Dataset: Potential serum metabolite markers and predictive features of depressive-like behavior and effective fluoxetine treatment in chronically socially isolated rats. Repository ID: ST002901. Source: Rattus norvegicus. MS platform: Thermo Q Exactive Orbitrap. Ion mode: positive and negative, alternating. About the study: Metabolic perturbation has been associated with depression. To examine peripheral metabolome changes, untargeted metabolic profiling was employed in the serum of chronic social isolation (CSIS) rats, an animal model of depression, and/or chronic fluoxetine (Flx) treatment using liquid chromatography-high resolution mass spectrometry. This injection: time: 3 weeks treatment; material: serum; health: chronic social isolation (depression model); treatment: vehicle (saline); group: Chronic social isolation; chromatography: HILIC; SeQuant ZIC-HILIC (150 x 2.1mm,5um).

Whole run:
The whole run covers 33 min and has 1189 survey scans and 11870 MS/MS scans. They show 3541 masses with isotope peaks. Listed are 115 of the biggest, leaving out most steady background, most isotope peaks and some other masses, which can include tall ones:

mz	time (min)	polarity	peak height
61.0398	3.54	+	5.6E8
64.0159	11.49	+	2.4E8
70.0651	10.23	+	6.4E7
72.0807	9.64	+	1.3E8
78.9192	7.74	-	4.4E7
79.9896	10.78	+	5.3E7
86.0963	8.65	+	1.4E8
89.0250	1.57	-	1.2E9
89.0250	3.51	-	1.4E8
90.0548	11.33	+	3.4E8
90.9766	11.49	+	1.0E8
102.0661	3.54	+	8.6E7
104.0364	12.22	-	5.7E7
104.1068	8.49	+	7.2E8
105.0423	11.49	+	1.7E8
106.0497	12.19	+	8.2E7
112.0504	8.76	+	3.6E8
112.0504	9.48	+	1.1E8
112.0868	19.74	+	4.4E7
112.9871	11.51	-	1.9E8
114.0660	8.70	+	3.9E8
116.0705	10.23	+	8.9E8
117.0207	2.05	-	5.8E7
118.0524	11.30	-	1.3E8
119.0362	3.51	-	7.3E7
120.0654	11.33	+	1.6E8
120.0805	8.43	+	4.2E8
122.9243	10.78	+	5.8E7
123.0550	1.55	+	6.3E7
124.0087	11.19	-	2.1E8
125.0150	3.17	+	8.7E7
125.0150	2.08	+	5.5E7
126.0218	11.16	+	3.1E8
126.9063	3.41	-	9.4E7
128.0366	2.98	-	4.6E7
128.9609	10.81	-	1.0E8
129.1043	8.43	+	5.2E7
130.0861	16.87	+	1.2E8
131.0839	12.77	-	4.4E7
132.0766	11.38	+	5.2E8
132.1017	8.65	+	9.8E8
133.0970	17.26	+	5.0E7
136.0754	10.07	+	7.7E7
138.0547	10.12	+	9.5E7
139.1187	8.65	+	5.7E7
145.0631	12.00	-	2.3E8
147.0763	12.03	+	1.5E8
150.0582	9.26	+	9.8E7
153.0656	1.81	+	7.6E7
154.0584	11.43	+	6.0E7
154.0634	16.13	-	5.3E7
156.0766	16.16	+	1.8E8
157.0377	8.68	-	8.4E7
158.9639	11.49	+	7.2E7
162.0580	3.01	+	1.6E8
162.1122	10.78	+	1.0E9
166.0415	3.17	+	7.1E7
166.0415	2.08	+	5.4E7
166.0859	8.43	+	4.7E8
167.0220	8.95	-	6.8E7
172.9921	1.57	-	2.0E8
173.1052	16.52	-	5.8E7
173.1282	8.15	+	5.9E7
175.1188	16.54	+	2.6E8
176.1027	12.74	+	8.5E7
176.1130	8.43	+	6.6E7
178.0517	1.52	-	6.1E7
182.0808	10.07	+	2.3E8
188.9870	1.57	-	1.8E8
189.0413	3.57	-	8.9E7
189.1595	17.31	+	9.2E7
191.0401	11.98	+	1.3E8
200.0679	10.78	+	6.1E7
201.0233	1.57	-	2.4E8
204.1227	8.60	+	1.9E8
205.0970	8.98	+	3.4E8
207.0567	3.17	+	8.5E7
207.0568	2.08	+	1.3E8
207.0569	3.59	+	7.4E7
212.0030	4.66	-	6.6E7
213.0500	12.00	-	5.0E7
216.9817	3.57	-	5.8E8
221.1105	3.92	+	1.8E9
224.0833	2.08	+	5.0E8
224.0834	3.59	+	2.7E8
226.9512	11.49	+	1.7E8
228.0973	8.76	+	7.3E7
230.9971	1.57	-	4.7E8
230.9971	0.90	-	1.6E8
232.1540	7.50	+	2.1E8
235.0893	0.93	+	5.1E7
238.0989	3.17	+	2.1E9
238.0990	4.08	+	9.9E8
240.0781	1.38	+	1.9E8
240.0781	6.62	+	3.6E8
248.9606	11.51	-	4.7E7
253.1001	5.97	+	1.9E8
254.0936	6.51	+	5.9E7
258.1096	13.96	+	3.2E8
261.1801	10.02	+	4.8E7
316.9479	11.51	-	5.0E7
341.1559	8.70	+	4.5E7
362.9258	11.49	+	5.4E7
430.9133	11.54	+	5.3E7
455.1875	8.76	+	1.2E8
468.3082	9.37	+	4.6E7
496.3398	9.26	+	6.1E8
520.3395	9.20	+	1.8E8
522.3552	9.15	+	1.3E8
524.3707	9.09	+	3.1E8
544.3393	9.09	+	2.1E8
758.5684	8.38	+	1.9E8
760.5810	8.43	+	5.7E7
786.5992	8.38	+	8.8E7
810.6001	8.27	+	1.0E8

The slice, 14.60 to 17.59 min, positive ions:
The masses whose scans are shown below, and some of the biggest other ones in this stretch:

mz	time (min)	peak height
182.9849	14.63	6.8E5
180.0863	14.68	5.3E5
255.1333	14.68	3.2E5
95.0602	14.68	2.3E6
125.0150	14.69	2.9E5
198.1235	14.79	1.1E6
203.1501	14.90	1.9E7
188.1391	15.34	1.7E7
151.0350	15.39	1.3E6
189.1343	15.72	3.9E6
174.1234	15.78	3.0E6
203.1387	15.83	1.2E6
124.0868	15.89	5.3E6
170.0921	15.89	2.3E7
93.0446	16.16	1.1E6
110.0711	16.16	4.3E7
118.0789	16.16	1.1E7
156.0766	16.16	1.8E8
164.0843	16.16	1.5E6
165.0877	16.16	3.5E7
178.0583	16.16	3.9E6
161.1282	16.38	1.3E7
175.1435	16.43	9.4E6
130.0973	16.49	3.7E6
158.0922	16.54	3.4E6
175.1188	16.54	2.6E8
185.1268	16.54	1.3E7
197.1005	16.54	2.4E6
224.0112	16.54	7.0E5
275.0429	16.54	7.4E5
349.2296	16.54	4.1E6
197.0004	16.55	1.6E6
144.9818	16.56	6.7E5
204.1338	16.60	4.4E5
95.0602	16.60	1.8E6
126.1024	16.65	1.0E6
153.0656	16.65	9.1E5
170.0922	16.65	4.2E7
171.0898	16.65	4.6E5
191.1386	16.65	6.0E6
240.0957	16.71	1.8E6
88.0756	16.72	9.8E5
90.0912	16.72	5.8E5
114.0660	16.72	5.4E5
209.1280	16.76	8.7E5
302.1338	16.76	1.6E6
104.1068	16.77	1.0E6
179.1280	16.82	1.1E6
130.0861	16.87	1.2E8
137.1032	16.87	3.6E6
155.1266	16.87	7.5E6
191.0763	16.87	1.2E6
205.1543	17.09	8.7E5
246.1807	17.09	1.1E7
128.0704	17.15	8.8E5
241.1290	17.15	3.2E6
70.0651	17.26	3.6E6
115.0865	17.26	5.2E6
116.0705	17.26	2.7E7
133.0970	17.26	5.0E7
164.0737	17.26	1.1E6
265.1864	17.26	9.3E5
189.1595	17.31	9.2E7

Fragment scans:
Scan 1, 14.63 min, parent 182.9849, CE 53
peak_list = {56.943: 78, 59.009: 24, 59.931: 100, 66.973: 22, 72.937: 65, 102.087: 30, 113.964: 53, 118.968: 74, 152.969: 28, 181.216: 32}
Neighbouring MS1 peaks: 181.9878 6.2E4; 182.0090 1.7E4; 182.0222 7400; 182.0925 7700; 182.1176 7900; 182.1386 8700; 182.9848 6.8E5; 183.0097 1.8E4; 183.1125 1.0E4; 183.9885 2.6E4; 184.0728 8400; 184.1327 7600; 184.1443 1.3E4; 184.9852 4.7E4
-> Likely inorganic or metal-containing ion.

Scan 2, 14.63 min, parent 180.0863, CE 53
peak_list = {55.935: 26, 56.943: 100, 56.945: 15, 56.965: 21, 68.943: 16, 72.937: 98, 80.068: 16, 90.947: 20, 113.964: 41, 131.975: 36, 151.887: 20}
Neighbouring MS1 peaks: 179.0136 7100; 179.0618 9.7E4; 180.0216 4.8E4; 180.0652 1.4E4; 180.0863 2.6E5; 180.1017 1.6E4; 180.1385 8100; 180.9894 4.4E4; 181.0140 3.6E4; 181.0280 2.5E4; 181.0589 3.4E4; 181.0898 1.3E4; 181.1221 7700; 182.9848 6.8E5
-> Best ion formula, uncertain: C6H14NO5+. A better scan would help confirm this. Some main peaks are unassigned, so the spectrum may be mixed.

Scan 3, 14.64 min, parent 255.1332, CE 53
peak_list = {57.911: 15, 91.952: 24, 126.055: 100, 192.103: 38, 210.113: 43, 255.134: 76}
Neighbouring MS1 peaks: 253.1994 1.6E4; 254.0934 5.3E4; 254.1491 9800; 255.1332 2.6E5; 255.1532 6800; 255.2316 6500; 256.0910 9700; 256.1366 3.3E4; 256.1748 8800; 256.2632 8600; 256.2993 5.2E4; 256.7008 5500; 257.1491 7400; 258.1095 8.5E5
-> Likely formula C12H18N2O4 ([M+H]+, ion C12H19N2O4+). A better scan would help confirm this.
Peak assignments: 255.134: precursor; 210.113: C11H16NO3+; 192.103: C11H14NO2+; 126.055: C6H8NO2+

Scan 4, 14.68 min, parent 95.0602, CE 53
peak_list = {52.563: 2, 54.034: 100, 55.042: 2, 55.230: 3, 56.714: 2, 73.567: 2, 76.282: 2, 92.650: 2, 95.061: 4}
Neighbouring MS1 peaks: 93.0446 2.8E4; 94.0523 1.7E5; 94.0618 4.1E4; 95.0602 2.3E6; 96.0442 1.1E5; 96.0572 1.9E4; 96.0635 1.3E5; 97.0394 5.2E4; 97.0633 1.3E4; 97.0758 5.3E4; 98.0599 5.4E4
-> Ion formula C5H7N2+; adduct and structure open. Possibly formed in the source.
Peak assignments: 95.061: precursor; 54.034: C3H4N+

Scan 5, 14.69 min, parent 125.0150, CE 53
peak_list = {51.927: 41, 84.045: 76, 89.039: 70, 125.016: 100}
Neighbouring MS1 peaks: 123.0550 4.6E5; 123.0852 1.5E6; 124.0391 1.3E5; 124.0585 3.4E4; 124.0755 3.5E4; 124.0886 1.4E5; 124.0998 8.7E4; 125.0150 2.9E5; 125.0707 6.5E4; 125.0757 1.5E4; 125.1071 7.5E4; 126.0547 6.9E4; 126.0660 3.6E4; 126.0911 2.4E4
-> Ion formula C7H6Cl+; adduct and structure open. A better scan would help confirm this.

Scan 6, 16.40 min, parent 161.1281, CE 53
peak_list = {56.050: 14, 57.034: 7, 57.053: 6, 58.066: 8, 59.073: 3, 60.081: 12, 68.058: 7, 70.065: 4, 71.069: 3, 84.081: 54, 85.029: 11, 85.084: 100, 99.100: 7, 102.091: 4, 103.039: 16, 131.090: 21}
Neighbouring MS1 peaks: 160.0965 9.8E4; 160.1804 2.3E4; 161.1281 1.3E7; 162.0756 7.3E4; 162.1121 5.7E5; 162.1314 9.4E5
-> Ion formula C7H17N2O2+; adduct and structure open. Some main peaks are unassigned, so the spectrum may be mixed.

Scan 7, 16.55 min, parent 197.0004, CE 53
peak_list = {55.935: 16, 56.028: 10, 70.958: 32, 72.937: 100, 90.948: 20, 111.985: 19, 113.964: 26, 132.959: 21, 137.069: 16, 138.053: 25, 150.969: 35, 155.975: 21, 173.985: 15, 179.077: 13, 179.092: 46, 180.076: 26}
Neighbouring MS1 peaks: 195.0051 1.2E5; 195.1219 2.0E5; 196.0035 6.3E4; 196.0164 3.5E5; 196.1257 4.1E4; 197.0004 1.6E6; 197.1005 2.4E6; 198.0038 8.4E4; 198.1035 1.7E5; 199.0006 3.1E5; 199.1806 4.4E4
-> Likely inorganic or metal-containing ion. The spectrum may be mixed.

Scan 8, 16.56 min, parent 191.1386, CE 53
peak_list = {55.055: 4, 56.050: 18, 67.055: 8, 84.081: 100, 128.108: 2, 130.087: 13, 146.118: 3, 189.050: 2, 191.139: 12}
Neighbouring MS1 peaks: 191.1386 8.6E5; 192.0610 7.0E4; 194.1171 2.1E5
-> [M+H]+ of C8H18N2O3, probably 2-amino-6-(2-hydroxyethylamino)hexanoic acid, NC(CCCCNCCO)C(=O)O.
Possible structures for C8H18N2O3 [M+H]+ (probability): 2-amino-6-(2-hydroxyethylamino)hexanoic acid, NC(CCCCNCCO)C(=O)O (71%); not listed (29%)
Peak assignments: 191.139: precursor; 130.087: C6H12NO2+ from *CCCCC(N)C(=O)O; 84.081: C5H10N+; 67.055: C5H7+; 56.050: C3H6N+

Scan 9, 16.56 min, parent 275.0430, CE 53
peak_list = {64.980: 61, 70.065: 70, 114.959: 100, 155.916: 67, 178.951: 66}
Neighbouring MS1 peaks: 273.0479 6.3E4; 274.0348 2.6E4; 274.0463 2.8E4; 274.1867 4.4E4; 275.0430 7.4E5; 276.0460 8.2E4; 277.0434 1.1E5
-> Likely inorganic or metal-containing ion.

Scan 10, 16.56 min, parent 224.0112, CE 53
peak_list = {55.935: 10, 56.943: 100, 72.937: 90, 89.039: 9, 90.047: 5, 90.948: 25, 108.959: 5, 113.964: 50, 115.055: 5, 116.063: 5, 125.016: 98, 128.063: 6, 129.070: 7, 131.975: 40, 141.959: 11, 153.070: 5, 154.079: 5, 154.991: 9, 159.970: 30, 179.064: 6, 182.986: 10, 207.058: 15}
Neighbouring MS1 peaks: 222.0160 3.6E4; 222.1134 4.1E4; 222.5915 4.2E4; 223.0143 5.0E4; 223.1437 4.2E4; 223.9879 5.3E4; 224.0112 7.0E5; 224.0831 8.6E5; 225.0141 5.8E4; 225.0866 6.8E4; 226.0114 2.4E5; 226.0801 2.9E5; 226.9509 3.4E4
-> Unknown. The spectrum may be mixed.

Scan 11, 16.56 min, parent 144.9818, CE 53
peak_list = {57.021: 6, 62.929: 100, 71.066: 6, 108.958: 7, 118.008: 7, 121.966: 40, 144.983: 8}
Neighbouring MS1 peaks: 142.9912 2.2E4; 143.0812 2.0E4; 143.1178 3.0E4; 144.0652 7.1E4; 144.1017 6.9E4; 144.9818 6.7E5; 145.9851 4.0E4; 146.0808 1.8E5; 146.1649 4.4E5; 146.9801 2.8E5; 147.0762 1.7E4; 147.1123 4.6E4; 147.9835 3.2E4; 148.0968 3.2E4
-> Likely inorganic or metal-containing ion.

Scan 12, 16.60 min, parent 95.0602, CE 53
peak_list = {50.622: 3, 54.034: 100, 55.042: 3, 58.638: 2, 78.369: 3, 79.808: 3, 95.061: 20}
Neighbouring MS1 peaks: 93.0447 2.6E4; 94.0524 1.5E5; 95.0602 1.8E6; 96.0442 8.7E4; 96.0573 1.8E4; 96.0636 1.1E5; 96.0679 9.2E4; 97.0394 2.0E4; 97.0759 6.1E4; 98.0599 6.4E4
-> Ion formula C5H7N2+; adduct and structure open.
Peak assignments: 95.061: precursor; 54.034: C3H4N+

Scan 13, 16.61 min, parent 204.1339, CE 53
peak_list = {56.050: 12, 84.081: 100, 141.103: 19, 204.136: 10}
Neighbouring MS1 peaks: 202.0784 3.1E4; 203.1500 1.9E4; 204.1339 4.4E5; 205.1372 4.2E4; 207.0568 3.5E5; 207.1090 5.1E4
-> Likely formula C8H17N3O3 ([M+H]+, ion C8H18N3O3+).
Possible structures for C8H17N3O3 [M+H]+ (probability): N(6)-glycyl-lysine, NCC(=O)NCCCCC(N)C(=O)O (16%); GK dipeptide, NCCCCC(NC(=O)CN)C(=O)O (9%); not listed (75%)
Peak assignments: 204.136: precursor; 141.103: C7H13N2O+; 84.081: C5H10N+; 56.050: C3H6N+

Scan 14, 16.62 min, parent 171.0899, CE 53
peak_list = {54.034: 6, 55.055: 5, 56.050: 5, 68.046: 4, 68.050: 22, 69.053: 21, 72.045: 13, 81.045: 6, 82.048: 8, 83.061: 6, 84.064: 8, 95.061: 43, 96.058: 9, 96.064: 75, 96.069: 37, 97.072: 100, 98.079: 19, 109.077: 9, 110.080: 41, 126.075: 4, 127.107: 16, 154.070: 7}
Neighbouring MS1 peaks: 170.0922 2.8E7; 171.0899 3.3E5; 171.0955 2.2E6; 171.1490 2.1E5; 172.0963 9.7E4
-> Unassigned. The spectrum may be mixed.

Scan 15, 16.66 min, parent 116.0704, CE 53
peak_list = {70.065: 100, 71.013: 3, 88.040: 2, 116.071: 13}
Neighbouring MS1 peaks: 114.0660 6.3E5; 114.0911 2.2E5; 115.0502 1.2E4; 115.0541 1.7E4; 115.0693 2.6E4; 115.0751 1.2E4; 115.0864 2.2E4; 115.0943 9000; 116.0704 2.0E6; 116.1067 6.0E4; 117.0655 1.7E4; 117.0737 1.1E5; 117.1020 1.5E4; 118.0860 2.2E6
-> Likely formula C5H9NO2 ([M+H]+, ion C5H10NO2+).
Possible structures for C5H9NO2 [M+H]+ (probability): Proline, O=C(O)C1CCCN1 (20%); not listed (80%)
Peak assignments: 116.071: precursor; 70.065: C4H8N+

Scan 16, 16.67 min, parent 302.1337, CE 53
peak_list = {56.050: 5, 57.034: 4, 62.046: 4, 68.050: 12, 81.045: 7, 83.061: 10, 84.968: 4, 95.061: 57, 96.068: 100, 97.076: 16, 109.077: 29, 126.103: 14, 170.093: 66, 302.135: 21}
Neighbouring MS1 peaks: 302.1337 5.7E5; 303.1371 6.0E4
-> Ion formula C12H20N3O6+; adduct and structure open.
Possible structures (probability): C[n+]1cc(CC(N)C(=O)O)n(C2OC(CO)C(O)C2O)c1 as [M]+ (20%); Cn1cncc1CC(NC1OC(CO)C(O)C1O)C(=O)O as [M+H]+ (in silico) (16%); not listed (64%)
Peak assignments: 302.135: precursor; 170.093: C7H12N3O2+; 126.103: C6H12N3+; 109.077: C6H9N2+; 97.076: C5H9N2+; 95.061: C5H7N2+; 83.061: C4H7N2+; 81.045: C4H5N2+; 68.050: C4H6N+; 56.050: C3H6N+

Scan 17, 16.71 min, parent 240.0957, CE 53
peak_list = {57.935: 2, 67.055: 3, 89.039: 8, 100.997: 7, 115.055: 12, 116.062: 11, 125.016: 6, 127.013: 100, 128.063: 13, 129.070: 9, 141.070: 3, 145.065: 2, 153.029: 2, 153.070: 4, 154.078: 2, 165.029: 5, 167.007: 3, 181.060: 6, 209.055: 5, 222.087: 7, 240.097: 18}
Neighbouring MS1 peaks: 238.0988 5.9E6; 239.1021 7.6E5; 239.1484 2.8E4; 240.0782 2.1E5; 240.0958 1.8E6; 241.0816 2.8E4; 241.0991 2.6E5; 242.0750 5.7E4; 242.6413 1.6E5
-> Ion formula C13H17ClNO+; adduct and structure open. The selected precursor is its M+2 isotope peak.

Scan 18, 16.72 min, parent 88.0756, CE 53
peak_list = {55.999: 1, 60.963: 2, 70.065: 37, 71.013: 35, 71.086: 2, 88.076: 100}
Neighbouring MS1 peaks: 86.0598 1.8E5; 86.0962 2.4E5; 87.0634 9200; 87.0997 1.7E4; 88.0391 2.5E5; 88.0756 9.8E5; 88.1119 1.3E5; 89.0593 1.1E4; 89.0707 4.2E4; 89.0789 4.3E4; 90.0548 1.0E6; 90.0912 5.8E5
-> Likely formula C4H9NO ([M+H]+, ion C4H10NO+). A better scan would help confirm this.
Possible structures for C4H9NO [M+H]+ (probability): 2-(1-Aziridinyl)ethanol, OCCN1CC1 (15%); pyrrolidin-3-ol, OC1CCNC1 (5%); Morpholine, C1COCCN1 (5%); 3-aminobutan-2-one, CC(=O)C(C)N (3%); not listed (72%)
Peak assignments: 88.076: precursor; 70.065: C4H8N+

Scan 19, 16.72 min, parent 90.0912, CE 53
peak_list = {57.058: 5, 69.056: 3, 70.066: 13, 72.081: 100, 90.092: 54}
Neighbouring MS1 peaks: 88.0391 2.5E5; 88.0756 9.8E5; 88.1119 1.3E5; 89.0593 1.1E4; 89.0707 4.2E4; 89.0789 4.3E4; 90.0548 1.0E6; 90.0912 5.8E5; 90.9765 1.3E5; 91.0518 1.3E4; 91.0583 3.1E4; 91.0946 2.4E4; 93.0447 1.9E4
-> Tentatively Dimethylethanolamine, CN(C)CCO (C4H11NO, [M+H]+). Class: Organonitrogen compounds. The spectrum may be mixed.
Possible structures for C4H11NO [M+H]+ (probability): Dimethylethanolamine, CN(C)CCO (58%); not listed (42%)
Peak assignments: 90.092: precursor; 72.081: C4H10N+

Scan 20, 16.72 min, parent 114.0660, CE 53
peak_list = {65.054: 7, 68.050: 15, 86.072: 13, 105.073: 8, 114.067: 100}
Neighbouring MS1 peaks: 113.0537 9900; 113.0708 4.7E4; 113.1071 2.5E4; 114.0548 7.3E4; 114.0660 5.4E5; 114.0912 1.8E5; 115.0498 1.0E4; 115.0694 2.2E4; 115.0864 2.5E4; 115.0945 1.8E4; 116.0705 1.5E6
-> Likely formula C4H7N3O ([M+H]+, ion C4H8N3O+).

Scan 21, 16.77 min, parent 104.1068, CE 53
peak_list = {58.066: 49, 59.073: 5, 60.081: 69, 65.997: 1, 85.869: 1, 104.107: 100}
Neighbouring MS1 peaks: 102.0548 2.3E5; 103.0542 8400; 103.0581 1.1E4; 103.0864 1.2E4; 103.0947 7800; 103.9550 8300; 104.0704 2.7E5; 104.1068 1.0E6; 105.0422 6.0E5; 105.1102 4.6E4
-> Tentatively Choline, C[N+](C)(C)CCO (C5H14NO, [M]+). Class: Organonitrogen compounds.
Possible structures for C5H14NO [M]+ (probability): Choline, C[N+](C)(C)CCO (58%); not listed (42%)
Peak assignments: 104.107: precursor; 60.081: C3H10N+; 58.066: C3H8N+

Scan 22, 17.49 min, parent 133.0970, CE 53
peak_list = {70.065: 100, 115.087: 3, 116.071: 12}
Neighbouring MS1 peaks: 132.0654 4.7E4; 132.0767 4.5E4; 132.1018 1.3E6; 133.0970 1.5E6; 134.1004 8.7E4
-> [M+H]+ of C5H12N2O2, probably Ornithine, NCCCC(N)C(=O)O. Class: Carboxylic acids and derivatives.
Possible structures for C5H12N2O2 [M+H]+ (probability): Ornithine, NCCCC(N)C(=O)O (83%); not listed (17%)
Peak assignments: 116.071: C5H10NO2+; 70.065: C4H8N+

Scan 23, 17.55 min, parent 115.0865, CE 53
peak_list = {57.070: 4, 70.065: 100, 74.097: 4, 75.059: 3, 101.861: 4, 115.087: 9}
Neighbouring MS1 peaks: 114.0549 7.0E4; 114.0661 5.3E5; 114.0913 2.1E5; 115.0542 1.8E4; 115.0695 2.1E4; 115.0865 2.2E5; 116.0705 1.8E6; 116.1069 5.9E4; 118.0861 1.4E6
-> Appears at about the same time as scan 22, and the two masses fit one molecule, C5H12N2O2, as [M+H]+ there and [M+H-H2O]+ here. So this ion is probably C5H11N2O+.
Possible structures for C5H10N2O [M+H]+ (probability): prolinamide, NC(=O)C1CCCN1 (26%); 3-aminopiperidin-2-one, NC1CCCNC1=O (4%); not listed (70%)
Peak assignments: 115.087: precursor; 70.065: C4H8N+; 57.070: C4H9+

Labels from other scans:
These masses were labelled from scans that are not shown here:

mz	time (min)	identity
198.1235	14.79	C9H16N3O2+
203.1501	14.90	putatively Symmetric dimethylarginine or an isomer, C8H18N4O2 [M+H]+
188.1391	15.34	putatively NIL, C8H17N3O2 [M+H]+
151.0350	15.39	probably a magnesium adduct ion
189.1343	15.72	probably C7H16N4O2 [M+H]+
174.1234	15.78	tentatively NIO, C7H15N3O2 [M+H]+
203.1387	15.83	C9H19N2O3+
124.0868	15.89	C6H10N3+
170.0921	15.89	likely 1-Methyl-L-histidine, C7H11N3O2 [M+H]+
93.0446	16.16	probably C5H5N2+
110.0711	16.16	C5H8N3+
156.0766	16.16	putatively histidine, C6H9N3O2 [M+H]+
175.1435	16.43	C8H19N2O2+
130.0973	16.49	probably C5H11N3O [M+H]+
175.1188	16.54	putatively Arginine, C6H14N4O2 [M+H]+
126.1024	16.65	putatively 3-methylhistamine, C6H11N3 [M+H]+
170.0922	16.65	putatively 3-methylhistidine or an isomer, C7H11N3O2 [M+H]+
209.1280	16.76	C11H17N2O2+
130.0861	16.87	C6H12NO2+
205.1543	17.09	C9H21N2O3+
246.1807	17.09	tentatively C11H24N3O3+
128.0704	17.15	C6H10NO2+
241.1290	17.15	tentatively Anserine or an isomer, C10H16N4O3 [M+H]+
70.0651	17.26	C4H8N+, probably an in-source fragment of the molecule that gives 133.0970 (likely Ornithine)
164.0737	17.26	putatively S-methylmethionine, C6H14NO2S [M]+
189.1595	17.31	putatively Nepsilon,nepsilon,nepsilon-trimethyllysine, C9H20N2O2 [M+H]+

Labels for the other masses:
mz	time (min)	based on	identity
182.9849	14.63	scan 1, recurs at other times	probably an inorganic or metal-containing ion (perhaps background, or a peak's tail)
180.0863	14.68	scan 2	tentatively C6H14NO5+ (the spectrum may be mixed)
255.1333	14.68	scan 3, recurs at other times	probably C12H18N2O4 [M+H]+ (perhaps background, or a peak's tail)
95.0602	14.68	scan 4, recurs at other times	C5H7N2+ (perhaps background, or a peak's tail)
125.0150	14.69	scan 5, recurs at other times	probably C7H6Cl+ (perhaps background, or a peak's tail)
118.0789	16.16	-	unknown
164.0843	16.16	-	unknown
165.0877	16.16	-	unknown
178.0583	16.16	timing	probably [M+Na]+ of the molecule that gives 156.0766 (putatively histidine)
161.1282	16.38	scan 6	probably C7H17N2O2+ (the spectrum may be mixed)
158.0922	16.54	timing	probably [M+H-NH3]+ of the molecule that gives 175.1188 (putatively Arginine)
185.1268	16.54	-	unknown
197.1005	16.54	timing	probably [M+Na]+ of the molecule that gives 175.1188 (putatively Arginine)
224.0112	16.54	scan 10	unknown
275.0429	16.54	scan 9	probably an inorganic or metal-containing ion
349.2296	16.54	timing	probably [2M+H]+ of the molecule that gives 175.1188 (putatively Arginine)
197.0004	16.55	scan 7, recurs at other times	probably an inorganic or metal-containing ion (perhaps background, or a peak's tail)
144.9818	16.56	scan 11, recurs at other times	probably an inorganic or metal-containing ion (perhaps background, or a peak's tail)
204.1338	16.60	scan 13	probably C8H17N3O3 [M+H]+
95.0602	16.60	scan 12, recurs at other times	C5H7N2+ (perhaps background, or a peak's tail)
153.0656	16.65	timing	probably [M+H-NH3]+ of the molecule that gives 170.0922 (putatively 3-methylhistidine or an isomer)
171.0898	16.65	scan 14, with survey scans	probably an isotope peak of 170.0922
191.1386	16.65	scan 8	likely 2-amino-6-(2-hydroxyethylamino)hexanoic acid, C8H18N2O3 [M+H]+
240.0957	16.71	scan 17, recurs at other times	perhaps an isotope peak of C13H17ClNO+ (perhaps background, or a peak's tail)
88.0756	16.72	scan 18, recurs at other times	probably C4H9NO [M+H]+ (perhaps background, or a peak's tail)
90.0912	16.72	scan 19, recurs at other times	tentatively Dimethylethanolamine, C4H11NO [M+H]+ (the spectrum may be mixed) (perhaps background, or a peak's tail)
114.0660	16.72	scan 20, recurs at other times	probably C4H7N3O [M+H]+ (perhaps background, or a peak's tail)
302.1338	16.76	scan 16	C12H20N3O6+
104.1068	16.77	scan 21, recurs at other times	tentatively Choline, C5H14NO [M]+ (perhaps background, or a peak's tail)
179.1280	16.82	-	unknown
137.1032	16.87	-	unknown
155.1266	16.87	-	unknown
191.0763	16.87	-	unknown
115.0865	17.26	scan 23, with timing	probably [M+H-H2O]+ of the molecule that gives 133.0970 (likely Ornithine)
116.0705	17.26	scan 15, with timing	probably [M+H-NH3]+ of the molecule that gives 133.0970 (likely Ornithine)
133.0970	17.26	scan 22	likely Ornithine, C5H12N2O2 [M+H]+
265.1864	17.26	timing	probably [2M+H]+ of the molecule that gives 133.0970 (likely Ornithine)

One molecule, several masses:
- At 16.16 min, 2 masses probably come from one molecule, putatively histidine (C6H9N3O2): 156.0766 [M+H]+ and 178.0583 [M+Na]+.
- At 16.54 min, 4 masses probably come from one molecule, putatively Arginine (C6H14N4O2): 175.1188 [M+H]+, 197.1005 [M+Na]+, 349.2296 [2M+H]+ and 158.0922 [M+H-NH3]+.
- At 16.65 min, 2 masses probably come from one molecule, putatively 3-methylhistidine or an isomer (C7H11N3O2): 170.0922 [M+H]+ and 153.0656 [M+H-NH3]+.
- At 17.26 min, 5 masses probably come from one molecule, likely Ornithine (C5H12N2O2): 133.0970 [M+H]+, 115.0865 [M+H-H2O]+, 265.1864 [2M+H]+, 116.0705 [M+H-NH3]+ and 70.0651 fragment.